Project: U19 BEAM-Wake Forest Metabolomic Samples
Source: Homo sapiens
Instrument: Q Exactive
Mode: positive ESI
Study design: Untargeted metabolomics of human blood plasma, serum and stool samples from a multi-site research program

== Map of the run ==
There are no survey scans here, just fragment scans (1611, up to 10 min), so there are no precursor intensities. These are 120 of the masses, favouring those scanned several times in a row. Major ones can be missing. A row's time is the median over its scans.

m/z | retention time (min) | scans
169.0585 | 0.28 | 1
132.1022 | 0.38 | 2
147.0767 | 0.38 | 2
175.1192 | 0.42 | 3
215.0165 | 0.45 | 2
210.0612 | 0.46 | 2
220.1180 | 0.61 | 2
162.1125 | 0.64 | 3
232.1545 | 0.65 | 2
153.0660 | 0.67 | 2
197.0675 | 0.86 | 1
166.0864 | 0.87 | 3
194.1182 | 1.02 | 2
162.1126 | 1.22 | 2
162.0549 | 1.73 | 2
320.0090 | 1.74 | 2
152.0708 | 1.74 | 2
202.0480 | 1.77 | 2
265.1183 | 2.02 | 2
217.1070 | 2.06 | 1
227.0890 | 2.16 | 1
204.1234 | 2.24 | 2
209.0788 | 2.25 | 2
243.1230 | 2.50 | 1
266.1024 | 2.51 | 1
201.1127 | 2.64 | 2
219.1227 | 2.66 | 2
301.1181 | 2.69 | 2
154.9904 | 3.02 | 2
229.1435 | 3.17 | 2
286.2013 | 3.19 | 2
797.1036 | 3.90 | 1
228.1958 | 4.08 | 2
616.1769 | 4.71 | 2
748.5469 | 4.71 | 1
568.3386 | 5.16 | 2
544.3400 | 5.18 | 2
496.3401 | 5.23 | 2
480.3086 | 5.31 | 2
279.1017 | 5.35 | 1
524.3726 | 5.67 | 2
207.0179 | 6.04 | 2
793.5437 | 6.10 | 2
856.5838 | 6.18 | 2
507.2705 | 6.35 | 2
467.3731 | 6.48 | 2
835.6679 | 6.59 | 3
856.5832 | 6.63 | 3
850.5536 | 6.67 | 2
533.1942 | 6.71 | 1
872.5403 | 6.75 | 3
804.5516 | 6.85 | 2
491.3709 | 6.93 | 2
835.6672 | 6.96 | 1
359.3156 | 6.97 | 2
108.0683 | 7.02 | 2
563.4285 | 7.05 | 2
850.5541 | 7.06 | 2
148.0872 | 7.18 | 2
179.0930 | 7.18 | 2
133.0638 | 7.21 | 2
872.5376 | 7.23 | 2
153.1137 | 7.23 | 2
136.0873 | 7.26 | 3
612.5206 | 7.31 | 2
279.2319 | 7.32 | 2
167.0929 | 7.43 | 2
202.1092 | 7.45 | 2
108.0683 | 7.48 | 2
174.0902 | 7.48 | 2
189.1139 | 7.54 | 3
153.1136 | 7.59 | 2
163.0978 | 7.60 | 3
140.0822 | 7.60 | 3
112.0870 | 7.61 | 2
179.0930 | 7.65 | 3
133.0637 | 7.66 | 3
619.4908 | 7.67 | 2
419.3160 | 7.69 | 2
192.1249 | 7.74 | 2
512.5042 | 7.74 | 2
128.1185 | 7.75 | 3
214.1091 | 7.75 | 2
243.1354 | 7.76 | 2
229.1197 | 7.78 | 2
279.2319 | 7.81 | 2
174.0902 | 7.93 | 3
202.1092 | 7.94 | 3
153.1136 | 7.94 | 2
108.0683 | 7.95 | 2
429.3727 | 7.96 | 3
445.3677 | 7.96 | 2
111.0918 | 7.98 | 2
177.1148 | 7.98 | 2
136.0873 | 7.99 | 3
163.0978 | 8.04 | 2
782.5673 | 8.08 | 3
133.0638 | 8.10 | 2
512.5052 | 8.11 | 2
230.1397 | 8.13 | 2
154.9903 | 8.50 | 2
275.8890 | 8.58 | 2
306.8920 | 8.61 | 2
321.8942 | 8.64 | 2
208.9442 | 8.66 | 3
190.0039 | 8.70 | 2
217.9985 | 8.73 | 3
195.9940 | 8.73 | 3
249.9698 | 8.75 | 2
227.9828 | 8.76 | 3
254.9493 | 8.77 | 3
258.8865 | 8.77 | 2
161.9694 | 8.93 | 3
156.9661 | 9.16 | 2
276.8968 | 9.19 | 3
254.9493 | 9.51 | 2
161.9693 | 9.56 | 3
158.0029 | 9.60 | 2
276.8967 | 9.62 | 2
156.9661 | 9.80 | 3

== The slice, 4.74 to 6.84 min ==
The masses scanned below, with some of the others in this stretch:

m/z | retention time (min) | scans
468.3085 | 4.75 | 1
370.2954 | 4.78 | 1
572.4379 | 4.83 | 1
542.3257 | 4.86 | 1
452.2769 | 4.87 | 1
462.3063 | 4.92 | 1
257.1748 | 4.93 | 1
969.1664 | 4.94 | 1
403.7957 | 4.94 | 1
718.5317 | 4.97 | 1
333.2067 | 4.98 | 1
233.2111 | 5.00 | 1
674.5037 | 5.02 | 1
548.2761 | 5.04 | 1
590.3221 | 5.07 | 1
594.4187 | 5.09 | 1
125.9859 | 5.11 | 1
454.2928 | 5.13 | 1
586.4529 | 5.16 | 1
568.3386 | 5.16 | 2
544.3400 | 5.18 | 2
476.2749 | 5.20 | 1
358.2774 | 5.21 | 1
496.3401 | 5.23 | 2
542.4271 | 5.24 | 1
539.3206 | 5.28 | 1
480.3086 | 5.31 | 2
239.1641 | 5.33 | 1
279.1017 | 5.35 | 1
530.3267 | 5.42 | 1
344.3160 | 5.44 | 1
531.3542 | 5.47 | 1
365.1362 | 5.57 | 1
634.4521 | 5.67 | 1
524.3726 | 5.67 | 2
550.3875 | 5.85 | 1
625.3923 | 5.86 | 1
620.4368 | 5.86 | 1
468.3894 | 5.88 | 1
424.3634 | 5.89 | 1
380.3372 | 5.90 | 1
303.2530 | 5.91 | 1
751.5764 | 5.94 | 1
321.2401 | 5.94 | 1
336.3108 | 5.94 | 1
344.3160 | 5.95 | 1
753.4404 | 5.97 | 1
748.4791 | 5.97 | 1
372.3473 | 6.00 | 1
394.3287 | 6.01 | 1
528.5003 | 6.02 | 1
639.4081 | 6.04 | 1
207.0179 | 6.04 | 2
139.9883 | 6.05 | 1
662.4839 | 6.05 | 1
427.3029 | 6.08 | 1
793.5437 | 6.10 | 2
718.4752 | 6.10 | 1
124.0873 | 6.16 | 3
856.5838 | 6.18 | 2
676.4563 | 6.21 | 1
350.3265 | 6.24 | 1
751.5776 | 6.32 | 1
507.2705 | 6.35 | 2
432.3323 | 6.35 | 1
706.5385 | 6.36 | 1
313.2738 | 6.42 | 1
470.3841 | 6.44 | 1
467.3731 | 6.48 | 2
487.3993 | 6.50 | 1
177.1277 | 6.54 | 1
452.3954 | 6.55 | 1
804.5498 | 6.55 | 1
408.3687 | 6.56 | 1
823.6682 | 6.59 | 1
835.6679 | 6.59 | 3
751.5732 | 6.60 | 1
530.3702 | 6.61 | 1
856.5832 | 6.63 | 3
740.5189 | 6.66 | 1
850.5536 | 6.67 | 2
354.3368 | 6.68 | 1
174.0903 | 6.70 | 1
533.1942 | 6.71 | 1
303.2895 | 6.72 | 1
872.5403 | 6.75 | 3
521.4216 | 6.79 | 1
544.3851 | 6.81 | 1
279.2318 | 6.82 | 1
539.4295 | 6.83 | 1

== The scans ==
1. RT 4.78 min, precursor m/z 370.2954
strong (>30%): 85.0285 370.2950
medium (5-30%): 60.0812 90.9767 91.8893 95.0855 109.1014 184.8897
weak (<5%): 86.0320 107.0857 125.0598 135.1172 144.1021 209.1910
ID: Likely formula C21H40NO4 ([M]+, ion C21H40NO4+). Class: Fatty Acyls.
Fragment ions: 370.2950 = precursor; 144.1021 = C7H14NO2+; 135.1172 = C10H15+; 109.1014 = C8H13+; 107.0857 = C8H11+; 95.0855 = C7H11+; 85.0285 = C4H5O2+; 60.0812 = C3H10N+

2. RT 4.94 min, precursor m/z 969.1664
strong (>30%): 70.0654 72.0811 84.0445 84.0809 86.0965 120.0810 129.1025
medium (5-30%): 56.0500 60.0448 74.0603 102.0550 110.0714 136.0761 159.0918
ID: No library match. No formula scored well. By mass alone: 159.0918 C10H11N2+, 136.0761 C8H10NO+, 129.1025 C6H13N2O+, 120.0810 C8H10N+, 110.0714 C5H8N3+, 102.0550 C4H8NO2+, 86.0965 C5H12N+, 84.0809 C5H10N+, 84.0445 C4H6NO+, 74.0603 C3H8NO+, 72.0811 C4H10N+, 70.0654 C4H8N+, 60.0448 C2H6NO+, 56.0500 C3H6N+. Possible markers: 159.0918 (tryptophan immonium), 136.0761 (tyrosine immonium), 120.0810 (phenylalanine immonium).

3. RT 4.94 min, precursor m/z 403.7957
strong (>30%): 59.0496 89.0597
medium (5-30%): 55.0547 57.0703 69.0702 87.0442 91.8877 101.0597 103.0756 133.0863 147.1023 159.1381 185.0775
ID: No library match. No formula scored well. By mass alone: 159.1381 C9H19O2+, 133.0863 C6H13O3+, 103.0756 C5H11O2+, 101.0597 C5H9O2+, 89.0597 C4H9O2+, 87.0442 C4H7O2+, 69.0702 C5H9+, 59.0496 C3H7O+, 57.0703 C4H9+, 55.0547 C4H7+. Possible markers: 89.0597 (polyethylene glycol unit).

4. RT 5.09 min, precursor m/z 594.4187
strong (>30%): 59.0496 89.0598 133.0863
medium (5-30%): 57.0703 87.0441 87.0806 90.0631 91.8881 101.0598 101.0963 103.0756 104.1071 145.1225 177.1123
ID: Tentative composition C28H61NNaO10+. This ion alone may not settle the call.
Fragment ions: 177.1123 = C8H17O4+; 145.1225 = C8H17O2+; 133.0863 = C6H13O3+; 104.1071 = C5H14NO+; 103.0756 = C5H11O2+; 101.0963 = C6H13O+; 101.0598 = C5H9O2+; 89.0598 = C4H9O2+; 87.0806 = C5H11O+; 87.0441 = C4H7O2+; 59.0496 = C3H7O+; 57.0703 = C4H9+

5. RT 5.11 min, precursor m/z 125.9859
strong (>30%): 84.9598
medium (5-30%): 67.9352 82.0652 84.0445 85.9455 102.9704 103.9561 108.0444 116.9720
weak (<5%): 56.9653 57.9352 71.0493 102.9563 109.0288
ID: Likely calcium adduct ion: CaC3H4NO2+.

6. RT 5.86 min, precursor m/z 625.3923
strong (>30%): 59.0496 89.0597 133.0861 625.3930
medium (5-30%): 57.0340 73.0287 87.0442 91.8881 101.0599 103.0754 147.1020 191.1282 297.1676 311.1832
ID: Likely formula C32H58O10 ([M+Na]+, ion C32H58NaO10+). This ion alone may not settle the call.
Fragment ions: 625.3930 = precursor; 311.1832 = C15H28NaO5+; 297.1676 = C14H26NaO5+; 191.1282 = C9H19O4+; 147.1020 = C7H15O3+; 133.0861 = C6H13O3+; 103.0754 = C5H11O2+; 101.0599 = C5H9O2+; 89.0597 = C4H9O2+; 87.0442 = C4H7O2+; 73.0287 = C3H5O2+; 59.0496 = C3H7O+; 57.0340 = C3H5O+

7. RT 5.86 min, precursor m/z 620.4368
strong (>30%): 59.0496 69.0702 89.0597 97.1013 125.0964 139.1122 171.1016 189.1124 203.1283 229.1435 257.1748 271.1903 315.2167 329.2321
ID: Elutes with scan 6, and the two masses fit one molecule, C32H58O10, as [M+Na]+ there and [M+NH4]+ here. That would make the ion C32H62NO10+.
Fragment ions: 329.2321 = C18H33O5+; 315.2167 = C17H31O5+; 271.1903 = C15H27O4+; 257.1748 = C14H25O4+; 229.1435 = C12H21O4+; 203.1283 = C10H19O4+; 189.1124 = C9H17O4+; 171.1016 = C9H15O3+; 139.1122 = C9H15O+; 125.0964 = C8H13O+; 97.1013 = C7H13+; 89.0597 = C4H9O2+; 69.0702 = C5H9+; 59.0496 = C3H7O+

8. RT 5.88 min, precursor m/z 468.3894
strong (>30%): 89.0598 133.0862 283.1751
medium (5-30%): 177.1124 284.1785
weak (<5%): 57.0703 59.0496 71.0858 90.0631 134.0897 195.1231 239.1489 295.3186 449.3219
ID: Likely formula C24H50O7 ([M+NH4]+, ion C24H54NO7+). Class: Organooxygen compounds.
Structure candidates for C24H50O7 [M+NH4]+, most likely first: 0.15 Hexaethylene glycol monododecyl ether, CCCCCCCCCCCCOCCOCCOCCOCCOCCOCCO; 0.05 CCCCCCCCCCC(C)OCCOCCOCCOCCOCCOCCO (in silico); 0.04 CCCCCCCC(CCCC)OCCOCCOCCOCCOCCOCCO; 0.76 none of these
Fragment ions: 283.1751 = C12H27O7+

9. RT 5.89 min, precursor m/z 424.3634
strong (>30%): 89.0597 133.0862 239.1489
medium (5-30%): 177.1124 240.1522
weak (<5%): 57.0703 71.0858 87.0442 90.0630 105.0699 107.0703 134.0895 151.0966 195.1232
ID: [M+NH4]+ of C22H46O6; probably Laureth-5, CCCCCCCCCCCCOCCOCCOCCOCCOCCO or a near isomer. Class: Organooxygen compounds.
Structure candidates for C22H46O6 [M+NH4]+, most likely first: 0.49 Laureth-5, CCCCCCCCCCCCOCCOCCOCCOCCOCCO; 0.17 CCCCCCCCCCC(C)OCCOCCOCCOCCOCCO; 0.09 CCCCCCCCCC(CC)OCCOCCOCCOCCOCCO; 0.04 CCCCCCCC(CCCC)OCCOCCOCCOCCOCCO; 0.21 none of these
Fragment ions: 239.1489 = C10H23O6+; 195.1232 = C8H19O5+; 151.0966 = C6H15O4+

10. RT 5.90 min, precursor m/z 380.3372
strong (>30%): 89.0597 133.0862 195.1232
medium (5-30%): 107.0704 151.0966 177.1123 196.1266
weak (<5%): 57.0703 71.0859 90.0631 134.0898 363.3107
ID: [M+NH4]+ of C20H42O5; a weak lead is 3,6,9,12-Tetraoxatetracosan-1-ol, CCCCCCCCCCCCOCCOCCOCCOCCO or something close to it. Class: Organooxygen compounds.
Fragment ions: 195.1232 = C8H19O5+; 151.0966 = C6H15O4+; 107.0704 = C4H11O3+

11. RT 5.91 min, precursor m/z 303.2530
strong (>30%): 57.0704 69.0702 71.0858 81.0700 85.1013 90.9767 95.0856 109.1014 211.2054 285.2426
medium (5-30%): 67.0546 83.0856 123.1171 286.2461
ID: A weak lead: MG 14:0, C17H34O4, [M+H]+.
Fragment ions: 285.2426 = C17H33O3+ (loss of H2O); 211.2054 = C14H27O+ (loss of C3H8O3); 123.1171 = C9H15+; 109.1014 = C8H13+; 95.0856 = C7H11+; 85.1013 = C6H13+; 83.0856 = C6H11+; 81.0700 = C6H9+; 71.0858 = C5H11+; 69.0702 = C5H9+; 67.0546 = C5H7+; 57.0704 = C4H9+

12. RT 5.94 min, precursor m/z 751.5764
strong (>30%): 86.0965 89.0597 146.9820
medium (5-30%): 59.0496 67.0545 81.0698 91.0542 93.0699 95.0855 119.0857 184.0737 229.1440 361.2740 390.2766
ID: Likely formula C41H81N2O6P ([M+Na]+, ion C41H81N2NaO6P+).
Fragment ions: 146.9820 = C2H5NaO4P+; 119.0857 = C9H11+; 95.0855 = C7H11+; 93.0699 = C7H9+; 91.0542 = C7H7+; 86.0965 = C5H12N+; 81.0698 = C6H9+; 67.0545 = C5H7+; 59.0496 = C3H7O+

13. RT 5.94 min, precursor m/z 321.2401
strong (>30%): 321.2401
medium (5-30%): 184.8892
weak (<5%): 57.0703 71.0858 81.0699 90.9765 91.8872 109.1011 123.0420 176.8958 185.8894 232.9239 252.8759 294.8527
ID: The ion is C18H34NaO3+. This ion alone may not settle the call.

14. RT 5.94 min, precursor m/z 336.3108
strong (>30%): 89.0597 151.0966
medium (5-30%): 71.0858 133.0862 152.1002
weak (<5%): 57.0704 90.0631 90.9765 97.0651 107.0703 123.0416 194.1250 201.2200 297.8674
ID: [M+NH4]+ of C18H38O4; probably Triethylene Glycol Monododecyl Ether, CCCCCCCCCCCCOCCOCCOCCO or a near isomer. Class: Organooxygen compounds.
Fragment ions: 151.0966 = C6H15O4+; 71.0858 = C5H11+; 57.0704 = C4H9+

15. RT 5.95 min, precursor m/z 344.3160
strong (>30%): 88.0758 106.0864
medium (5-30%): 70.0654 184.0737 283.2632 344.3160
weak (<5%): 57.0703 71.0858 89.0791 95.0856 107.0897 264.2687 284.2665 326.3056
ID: [M+H]+ of C20H41NO3; probably N,N-bis(2-hydroxyethyl)hexadecanamide, CCCCCCCCCCCCCCCC(=O)N(CCO)CCO or a near isomer. Class: Fatty Acyls.
Fragment ions: 344.3160 = precursor; 283.2632 = C18H35O2+ (loss of C2H7NO); 106.0864 = C4H12NO2+; 88.0758 = C4H10NO+; 70.0654 = C4H8N+

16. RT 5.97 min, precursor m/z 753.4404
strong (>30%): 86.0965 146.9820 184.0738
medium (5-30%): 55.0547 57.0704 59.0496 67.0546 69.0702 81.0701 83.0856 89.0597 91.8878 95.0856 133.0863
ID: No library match. No formula scored well. By mass alone: 133.0863 C6H13O3+, 95.0856 C7H11+, 89.0597 C4H9O2+, 86.0965 C5H12N+, 83.0856 C6H11+, 81.0701 C6H9+, 69.0702 C5H9+, 67.0546 C5H7+, 59.0496 C3H7O+, 57.0704 C4H9+, 55.0547 C4H7+. Possible markers: 89.0597 (polyethylene glycol unit).

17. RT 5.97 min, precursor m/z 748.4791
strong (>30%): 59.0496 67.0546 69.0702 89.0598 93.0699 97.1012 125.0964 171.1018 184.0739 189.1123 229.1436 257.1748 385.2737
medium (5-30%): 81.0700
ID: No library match. No formula scored well. By mass alone: 171.1018 C9H15O3+, 125.0964 C8H13O+, 97.1012 C7H13+, 93.0699 C7H9+, 89.0598 C4H9O2+, 81.0700 C6H9+, 69.0702 C5H9+, 67.0546 C5H7+, 59.0496 C3H7O+. Possible markers: 89.0598 (polyethylene glycol unit).

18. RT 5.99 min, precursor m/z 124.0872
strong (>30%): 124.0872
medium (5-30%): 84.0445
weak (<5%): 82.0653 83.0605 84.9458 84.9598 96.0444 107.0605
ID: Tentative composition C6H10N3+.

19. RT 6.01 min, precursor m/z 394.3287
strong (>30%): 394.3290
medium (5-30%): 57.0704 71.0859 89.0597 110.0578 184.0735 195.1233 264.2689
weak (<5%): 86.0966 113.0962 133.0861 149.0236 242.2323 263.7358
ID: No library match. No formula scored well. By mass alone: 133.0861 C6H13O3+, 113.0962 C7H13O+, 89.0597 C4H9O2+, 86.0966 C5H12N+, 71.0859 C5H11+, 57.0704 C4H9+. Possible markers: 133.0861 (polyethylene glycol unit), 89.0597 (polyethylene glycol unit).

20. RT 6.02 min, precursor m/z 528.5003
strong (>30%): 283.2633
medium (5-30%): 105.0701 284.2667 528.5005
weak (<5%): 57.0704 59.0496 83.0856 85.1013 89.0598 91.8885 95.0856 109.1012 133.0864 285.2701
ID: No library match. Formula candidates: C32H66NO4+ 0.43. By mass alone: 105.0701 C8H9+.

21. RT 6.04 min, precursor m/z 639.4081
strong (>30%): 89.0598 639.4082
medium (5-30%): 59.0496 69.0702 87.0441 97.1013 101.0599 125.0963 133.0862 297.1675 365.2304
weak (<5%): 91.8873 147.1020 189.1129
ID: Tentative composition C33H60NaO10+.
Fragment ions: 639.4082 = precursor; 365.2304 = C19H34NaO5+; 297.1675 = C14H26NaO5+; 189.1129 = C9H17O4+; 147.1020 = C7H15O3+; 133.0862 = C6H13O3+; 125.0963 = C8H13O+; 101.0599 = C5H9O2+; 97.1013 = C7H13+; 89.0598 = C4H9O2+; 87.0441 = C4H7O2+; 69.0702 = C5H9+; 59.0496 = C3H7O+

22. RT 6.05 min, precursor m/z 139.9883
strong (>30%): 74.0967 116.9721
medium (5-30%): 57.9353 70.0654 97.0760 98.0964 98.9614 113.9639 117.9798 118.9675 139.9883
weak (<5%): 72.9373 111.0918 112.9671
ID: Likely inorganic or metal-containing ion.

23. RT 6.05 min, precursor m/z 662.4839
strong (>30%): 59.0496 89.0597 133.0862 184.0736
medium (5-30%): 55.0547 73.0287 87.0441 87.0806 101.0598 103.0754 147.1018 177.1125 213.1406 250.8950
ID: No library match. Formula candidates: C35H68NO10+ 0.75. Assuming C35H68NO10+: peaks explained: 147.1018 C7H15O3+, 103.0754 C5H11O2+, 101.0598 C5H9O2+, 87.0806 C5H11O+, 87.0441 C4H7O2+, 73.0287 C3H5O2+, 59.0496 C3H7O+, 55.0547 C4H7+.

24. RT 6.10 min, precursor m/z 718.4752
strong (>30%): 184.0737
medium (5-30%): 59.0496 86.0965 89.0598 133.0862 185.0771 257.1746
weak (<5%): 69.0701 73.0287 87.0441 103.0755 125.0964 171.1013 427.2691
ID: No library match. No formula scored well. By mass alone: 133.0862 C6H13O3+, 89.0598 C4H9O2+, 86.0965 C5H12N+, 59.0496 C3H7O+. Possible markers: 89.0598 (polyethylene glycol unit).

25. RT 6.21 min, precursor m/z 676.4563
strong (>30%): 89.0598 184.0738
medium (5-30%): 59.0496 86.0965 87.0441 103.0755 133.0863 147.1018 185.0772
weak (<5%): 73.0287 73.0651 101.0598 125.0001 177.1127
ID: Likely formula C35H66NO9P ([M+H]+, ion C35H67NO9P+). Class: Glycerophospholipids.
Fragment ions: 184.0738 = C5H15NO4P+; 147.1018 = C7H15O3+; 103.0755 = C5H11O2+; 101.0598 = C5H9O2+; 87.0441 = C4H7O2+; 86.0965 = C5H12N+; 59.0496 = C3H7O+

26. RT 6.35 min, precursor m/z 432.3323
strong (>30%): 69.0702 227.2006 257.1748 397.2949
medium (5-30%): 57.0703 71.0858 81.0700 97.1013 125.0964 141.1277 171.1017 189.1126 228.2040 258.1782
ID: Likely formula C23H42O6 ([M+NH4]+, ion C23H46NO6+). Class: Fatty Acyls.
Structure candidates for C23H42O6 [M+NH4]+, most likely first: 0.17 CCCCCCCCC(=O)OCC(C)(C)COC(=O)CCCCCCCC(=O)O (in silico); 0.83 none of these
Fragment ions: 397.2949 = C23H41O5+ (loss of H2O + NH3); 257.1748 = C14H25O4+; 227.2006 = C14H27O2+; 189.1126 = C9H17O4+; 171.1017 = C9H15O3+; 141.1277 = C9H17O+; 125.0964 = C8H13O+; 97.1013 = C7H13+; 81.0700 = C6H9+; 71.0858 = C5H11+; 69.0702 = C5H9+; 57.0703 = C4H9+

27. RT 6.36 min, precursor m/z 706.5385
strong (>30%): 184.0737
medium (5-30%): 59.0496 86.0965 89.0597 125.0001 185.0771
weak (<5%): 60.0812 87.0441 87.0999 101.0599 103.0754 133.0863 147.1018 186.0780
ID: PC 30:0, C38H76NO8P, [M+H]+; phosphatidylcholine by its class-specific fragments.
Fragment ions: 184.0737 = C5H15NO4P+; 125.0001 = C2H6O4P+; 86.0965 = C5H12N+; 59.0496 = C3H7O+

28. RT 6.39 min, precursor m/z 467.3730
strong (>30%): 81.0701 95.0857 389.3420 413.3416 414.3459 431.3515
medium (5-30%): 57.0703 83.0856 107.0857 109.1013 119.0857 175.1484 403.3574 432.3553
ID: The ion is C28H51O5+.
Fragment ions: 431.3515 = C28H47O3+ (loss of 2 H2O); 413.3416 = C28H45O2+ (loss of 3 H2O); 403.3574 = C27H47O2+ (loss of CH2O2 + H2O); 389.3420 = C26H45O2+ (loss of C2H6O3); 175.1484 = C13H19+; 119.0857 = C9H11+; 109.1013 = C8H13+; 107.0857 = C8H11+; 95.0857 = C7H11+; 83.0856 = C6H11+; 81.0701 = C6H9+; 57.0703 = C4H9+

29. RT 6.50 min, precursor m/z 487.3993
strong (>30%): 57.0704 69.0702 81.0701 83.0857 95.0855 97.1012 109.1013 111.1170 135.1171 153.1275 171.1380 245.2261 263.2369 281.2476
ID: Likely formula C28H54O6 ([M+H]+, ion C28H55O6+). Class: Fatty Acyls.
Structure candidates for C28H54O6 [M+H]+, most likely first: 0.14 CCCCCCCCC(O)C(CCCCCCCC(=O)O)OC(=O)CC(C)CCCC(C)(C)O; 0.08 CCCCCCCCC(OC(=O)CC(C)CCCC(C)(C)O)C(O)CCCCCCCC(=O)O; 0.78 none of these
Fragment ions: 281.2476 = C18H33O2+; 263.2369 = C18H31O+; 245.2261 = C18H29+; 171.1380 = C10H19O2+; 153.1275 = C10H17O+; 135.1171 = C10H15+; 111.1170 = C8H15+; 109.1013 = C8H13+; 97.1012 = C7H13+; 95.0855 = C7H11+; 83.0857 = C6H11+; 81.0701 = C6H9+; 69.0702 = C5H9+; 57.0704 = C4H9+

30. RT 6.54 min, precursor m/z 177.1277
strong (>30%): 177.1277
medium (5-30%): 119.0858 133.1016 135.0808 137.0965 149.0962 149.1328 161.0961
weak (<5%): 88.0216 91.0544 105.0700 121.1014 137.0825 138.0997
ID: The ion is C12H17O+.
Fragment ions: 177.1277 = precursor; 161.0961 = C11H13O+ (loss of CH4); 149.1328 = C11H17+ (loss of CO); 149.0962 = C10H13O+ (loss of C2H4); 137.0965 = C9H13O+ (loss of C3H4); 135.0808 = C9H11O+ (loss of C3H6); 133.1016 = C10H13+ (loss of C2H4O); 121.1014 = C9H13+ (loss of C3H4O); 119.0858 = C9H11+ (loss of C3H6O); 105.0700 = C8H9+ (loss of C4H8O); 91.0544 = C7H7+ (loss of C5H10O)

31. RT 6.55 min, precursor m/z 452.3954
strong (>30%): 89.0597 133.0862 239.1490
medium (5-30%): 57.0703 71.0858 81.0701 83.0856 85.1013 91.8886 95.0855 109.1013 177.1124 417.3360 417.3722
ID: Likely formula C24H50O6 ([M+NH4]+, ion C24H54NO6+). Class: Organooxygen compounds.
Fragment ions: 239.1490 = C10H23O6+; 109.1013 = C8H13+; 95.0855 = C7H11+; 85.1013 = C6H13+; 83.0856 = C6H11+; 81.0701 = C6H9+; 71.0858 = C5H11+; 57.0703 = C4H9+

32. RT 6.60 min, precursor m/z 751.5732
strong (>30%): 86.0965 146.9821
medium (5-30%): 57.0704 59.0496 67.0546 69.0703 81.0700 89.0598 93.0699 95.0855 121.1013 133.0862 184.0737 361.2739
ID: Likely formula C41H81N2O6P ([M+Na]+, ion C41H81N2NaO6P+).
Fragment ions: 146.9821 = C2H5NaO4P+; 121.1013 = C9H13+; 95.0855 = C7H11+; 93.0699 = C7H9+; 86.0965 = C5H12N+; 81.0700 = C6H9+; 69.0703 = C5H9+; 67.0546 = C5H7+; 59.0496 = C3H7O+; 57.0704 = C4H9+

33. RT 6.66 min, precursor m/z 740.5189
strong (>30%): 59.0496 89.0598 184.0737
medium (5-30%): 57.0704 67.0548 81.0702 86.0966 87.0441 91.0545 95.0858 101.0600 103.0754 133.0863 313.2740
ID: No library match. Formula candidates: C39H76NNaO8P+ 0.11. By mass alone: 133.0863 C6H13O3+, 103.0754 C5H11O2+, 101.0600 C5H9O2+, 95.0858 C7H11+, 91.0545 C7H7+, 89.0598 C4H9O2+, 87.0441 C4H7O2+, 86.0966 C5H12N+, 81.0702 C6H9+, 67.0548 C5H7+, 59.0496 C3H7O+, 57.0704 C4H9+. Possible markers: 133.0863 (polyethylene glycol unit), 89.0598 (polyethylene glycol unit).

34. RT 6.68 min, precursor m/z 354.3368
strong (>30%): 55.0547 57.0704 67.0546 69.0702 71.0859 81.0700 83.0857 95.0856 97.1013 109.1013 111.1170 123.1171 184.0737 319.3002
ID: Best formula C22H43NO2 as [M+H]+; not identified further.
Fragment ions: 319.3002 = C22H39O+ (loss of H2O + NH3); 123.1171 = C9H15+; 111.1170 = C8H15+; 109.1013 = C8H13+; 97.1013 = C7H13+; 95.0856 = C7H11+; 83.0857 = C6H11+; 81.0700 = C6H9+; 71.0859 = C5H11+; 69.0702 = C5H9+; 67.0546 = C5H7+; 57.0704 = C4H9+; 55.0547 = C4H7+

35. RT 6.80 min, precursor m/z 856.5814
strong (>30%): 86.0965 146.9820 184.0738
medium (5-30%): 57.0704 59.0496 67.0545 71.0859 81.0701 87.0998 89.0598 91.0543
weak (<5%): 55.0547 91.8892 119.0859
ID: Probably PC 40:6, C48H84NO8P, as [M+Na]+.
Fragment ions: 146.9820 = C2H5NaO4P+; 119.0859 = C9H11+; 91.0543 = C7H7+; 86.0965 = C5H12N+; 81.0701 = C6H9+; 71.0859 = C5H11+; 67.0545 = C5H7+; 59.0496 = C3H7O+; 57.0704 = C4H9+; 55.0547 = C4H7+

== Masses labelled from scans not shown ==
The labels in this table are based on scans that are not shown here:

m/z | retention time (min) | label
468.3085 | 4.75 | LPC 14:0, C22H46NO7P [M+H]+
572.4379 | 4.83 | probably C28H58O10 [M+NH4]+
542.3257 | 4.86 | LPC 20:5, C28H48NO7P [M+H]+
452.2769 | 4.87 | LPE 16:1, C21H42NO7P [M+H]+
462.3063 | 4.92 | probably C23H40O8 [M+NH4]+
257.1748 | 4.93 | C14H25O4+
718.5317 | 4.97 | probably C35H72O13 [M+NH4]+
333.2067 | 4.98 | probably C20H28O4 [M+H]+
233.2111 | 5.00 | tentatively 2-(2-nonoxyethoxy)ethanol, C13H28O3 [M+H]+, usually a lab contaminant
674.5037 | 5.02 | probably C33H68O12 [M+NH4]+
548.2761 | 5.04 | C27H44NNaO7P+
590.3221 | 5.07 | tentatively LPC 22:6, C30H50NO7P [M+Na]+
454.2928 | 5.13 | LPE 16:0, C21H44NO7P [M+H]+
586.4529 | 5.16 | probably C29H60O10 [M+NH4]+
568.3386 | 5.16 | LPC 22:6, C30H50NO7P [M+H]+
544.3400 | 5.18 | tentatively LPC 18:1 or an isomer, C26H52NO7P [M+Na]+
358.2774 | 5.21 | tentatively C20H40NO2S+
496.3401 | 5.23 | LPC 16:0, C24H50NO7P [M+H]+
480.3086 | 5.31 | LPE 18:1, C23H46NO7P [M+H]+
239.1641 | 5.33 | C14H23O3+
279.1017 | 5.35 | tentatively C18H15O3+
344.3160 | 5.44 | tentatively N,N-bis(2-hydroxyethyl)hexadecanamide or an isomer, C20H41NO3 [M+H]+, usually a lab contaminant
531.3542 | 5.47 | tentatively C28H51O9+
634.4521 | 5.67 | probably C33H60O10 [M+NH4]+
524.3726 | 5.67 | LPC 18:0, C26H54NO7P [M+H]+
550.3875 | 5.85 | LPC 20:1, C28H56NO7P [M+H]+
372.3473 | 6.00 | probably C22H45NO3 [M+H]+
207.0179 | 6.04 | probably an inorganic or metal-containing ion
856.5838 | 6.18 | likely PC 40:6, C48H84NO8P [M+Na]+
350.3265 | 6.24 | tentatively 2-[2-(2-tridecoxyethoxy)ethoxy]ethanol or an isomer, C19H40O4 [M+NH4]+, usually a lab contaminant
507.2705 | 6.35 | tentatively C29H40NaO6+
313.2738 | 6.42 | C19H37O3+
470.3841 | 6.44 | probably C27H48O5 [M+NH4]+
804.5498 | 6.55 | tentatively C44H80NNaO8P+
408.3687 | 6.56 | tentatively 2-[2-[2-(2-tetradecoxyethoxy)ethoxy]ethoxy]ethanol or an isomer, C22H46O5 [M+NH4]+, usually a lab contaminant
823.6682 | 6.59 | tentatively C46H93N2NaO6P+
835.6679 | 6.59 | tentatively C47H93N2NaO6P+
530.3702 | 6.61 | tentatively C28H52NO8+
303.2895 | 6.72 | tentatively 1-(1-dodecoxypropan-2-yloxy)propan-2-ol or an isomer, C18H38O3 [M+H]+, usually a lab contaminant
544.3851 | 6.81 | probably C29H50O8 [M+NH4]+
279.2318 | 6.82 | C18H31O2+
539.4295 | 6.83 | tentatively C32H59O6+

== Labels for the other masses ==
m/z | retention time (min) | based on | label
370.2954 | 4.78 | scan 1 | probably C21H40NO4 [M]+
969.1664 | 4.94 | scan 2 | not assigned
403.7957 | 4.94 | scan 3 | not assigned
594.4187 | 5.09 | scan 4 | tentatively C28H61NNaO10+
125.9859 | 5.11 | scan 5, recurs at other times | probably a calcium adduct ion (perhaps background, or a peak's tail)
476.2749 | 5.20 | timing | probably [M+Na]+ of the molecule that gives 454.2928 (LPE 16:0)
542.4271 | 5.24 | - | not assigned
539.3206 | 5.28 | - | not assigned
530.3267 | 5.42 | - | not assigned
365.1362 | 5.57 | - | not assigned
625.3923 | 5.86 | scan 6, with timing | probably [M+Na]+ of the molecule that gives 620.4368 (C32H58O10)
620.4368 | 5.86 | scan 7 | probably C32H58O10 [M+NH4]+
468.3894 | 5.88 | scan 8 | probably C24H50O7 [M+NH4]+, in a PEG-type series, so probably a contaminant
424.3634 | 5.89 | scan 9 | likely Laureth-5 or an isomer, C22H46O6 [M+NH4]+, usually a lab contaminant
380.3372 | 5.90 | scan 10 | tentatively 3,6,9,12-Tetraoxatetracosan-1-ol or an isomer, C20H42O5 [M+NH4]+, usually a lab contaminant
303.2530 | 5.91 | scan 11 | tentatively MG 14:0, C17H34O4 [M+H]+
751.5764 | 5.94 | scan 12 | probably C41H81N2O6P [M+Na]+
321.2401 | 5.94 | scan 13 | probably C18H34NaO3+
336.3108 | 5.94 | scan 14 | likely Triethylene Glycol Monododecyl Ether or an isomer, C18H38O4 [M+NH4]+, usually a lab contaminant
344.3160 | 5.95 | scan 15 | likely N,N-bis(2-hydroxyethyl)hexadecanamide or an isomer, C20H41NO3 [M+H]+, usually a lab contaminant
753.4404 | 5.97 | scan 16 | not assigned
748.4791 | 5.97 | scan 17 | not assigned
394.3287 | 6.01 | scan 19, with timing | probably [M+Na]+ of the molecule that gives 372.3473 (C22H45NO3)
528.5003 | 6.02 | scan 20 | not assigned
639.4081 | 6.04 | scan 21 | tentatively C33H60NaO10+
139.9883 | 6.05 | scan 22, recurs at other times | probably an inorganic or metal-containing ion (perhaps background, or a peak's tail)
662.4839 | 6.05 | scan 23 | not assigned
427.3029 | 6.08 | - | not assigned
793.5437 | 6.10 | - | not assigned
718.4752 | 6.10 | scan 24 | not assigned
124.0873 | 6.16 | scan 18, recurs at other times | tentatively C6H10N3+ (perhaps background, or a peak's tail)
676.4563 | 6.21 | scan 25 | probably C35H66NO9P [M+H]+
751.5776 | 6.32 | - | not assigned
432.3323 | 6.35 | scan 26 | probably C23H42O6 [M+NH4]+
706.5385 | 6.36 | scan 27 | PC 30:0, C38H76NO8P [M+H]+
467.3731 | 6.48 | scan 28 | C28H51O5+
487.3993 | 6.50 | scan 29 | probably C28H54O6 [M+H]+
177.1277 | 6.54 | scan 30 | C12H17O+
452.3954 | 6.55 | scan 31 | probably C24H50O6 [M+NH4]+
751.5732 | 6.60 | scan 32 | probably C41H81N2O6P [M+Na]+
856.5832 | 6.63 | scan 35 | likely PC 40:6, C48H84NO8P [M+Na]+
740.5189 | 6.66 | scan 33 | not assigned
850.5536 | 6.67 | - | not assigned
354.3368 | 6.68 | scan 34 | probably C22H43NO2 [M+H]+
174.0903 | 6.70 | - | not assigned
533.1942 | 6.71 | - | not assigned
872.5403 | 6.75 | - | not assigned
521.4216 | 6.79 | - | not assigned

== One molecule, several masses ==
- At 5.13 min, 2 masses probably come from one molecule, LPE 16:0 (C21H44NO7P): 454.2928 [M+H]+ and 476.2749 [M+Na]+.
- At 5.86 min, 2 masses probably come from one molecule, C32H58O10: 620.4368 [M+NH4]+ and 625.3923 [M+Na]+.
- At 6.00 min, 2 masses probably come from one molecule, C22H45NO3: 372.3473 [M+H]+ and 394.3287 [M+Na]+.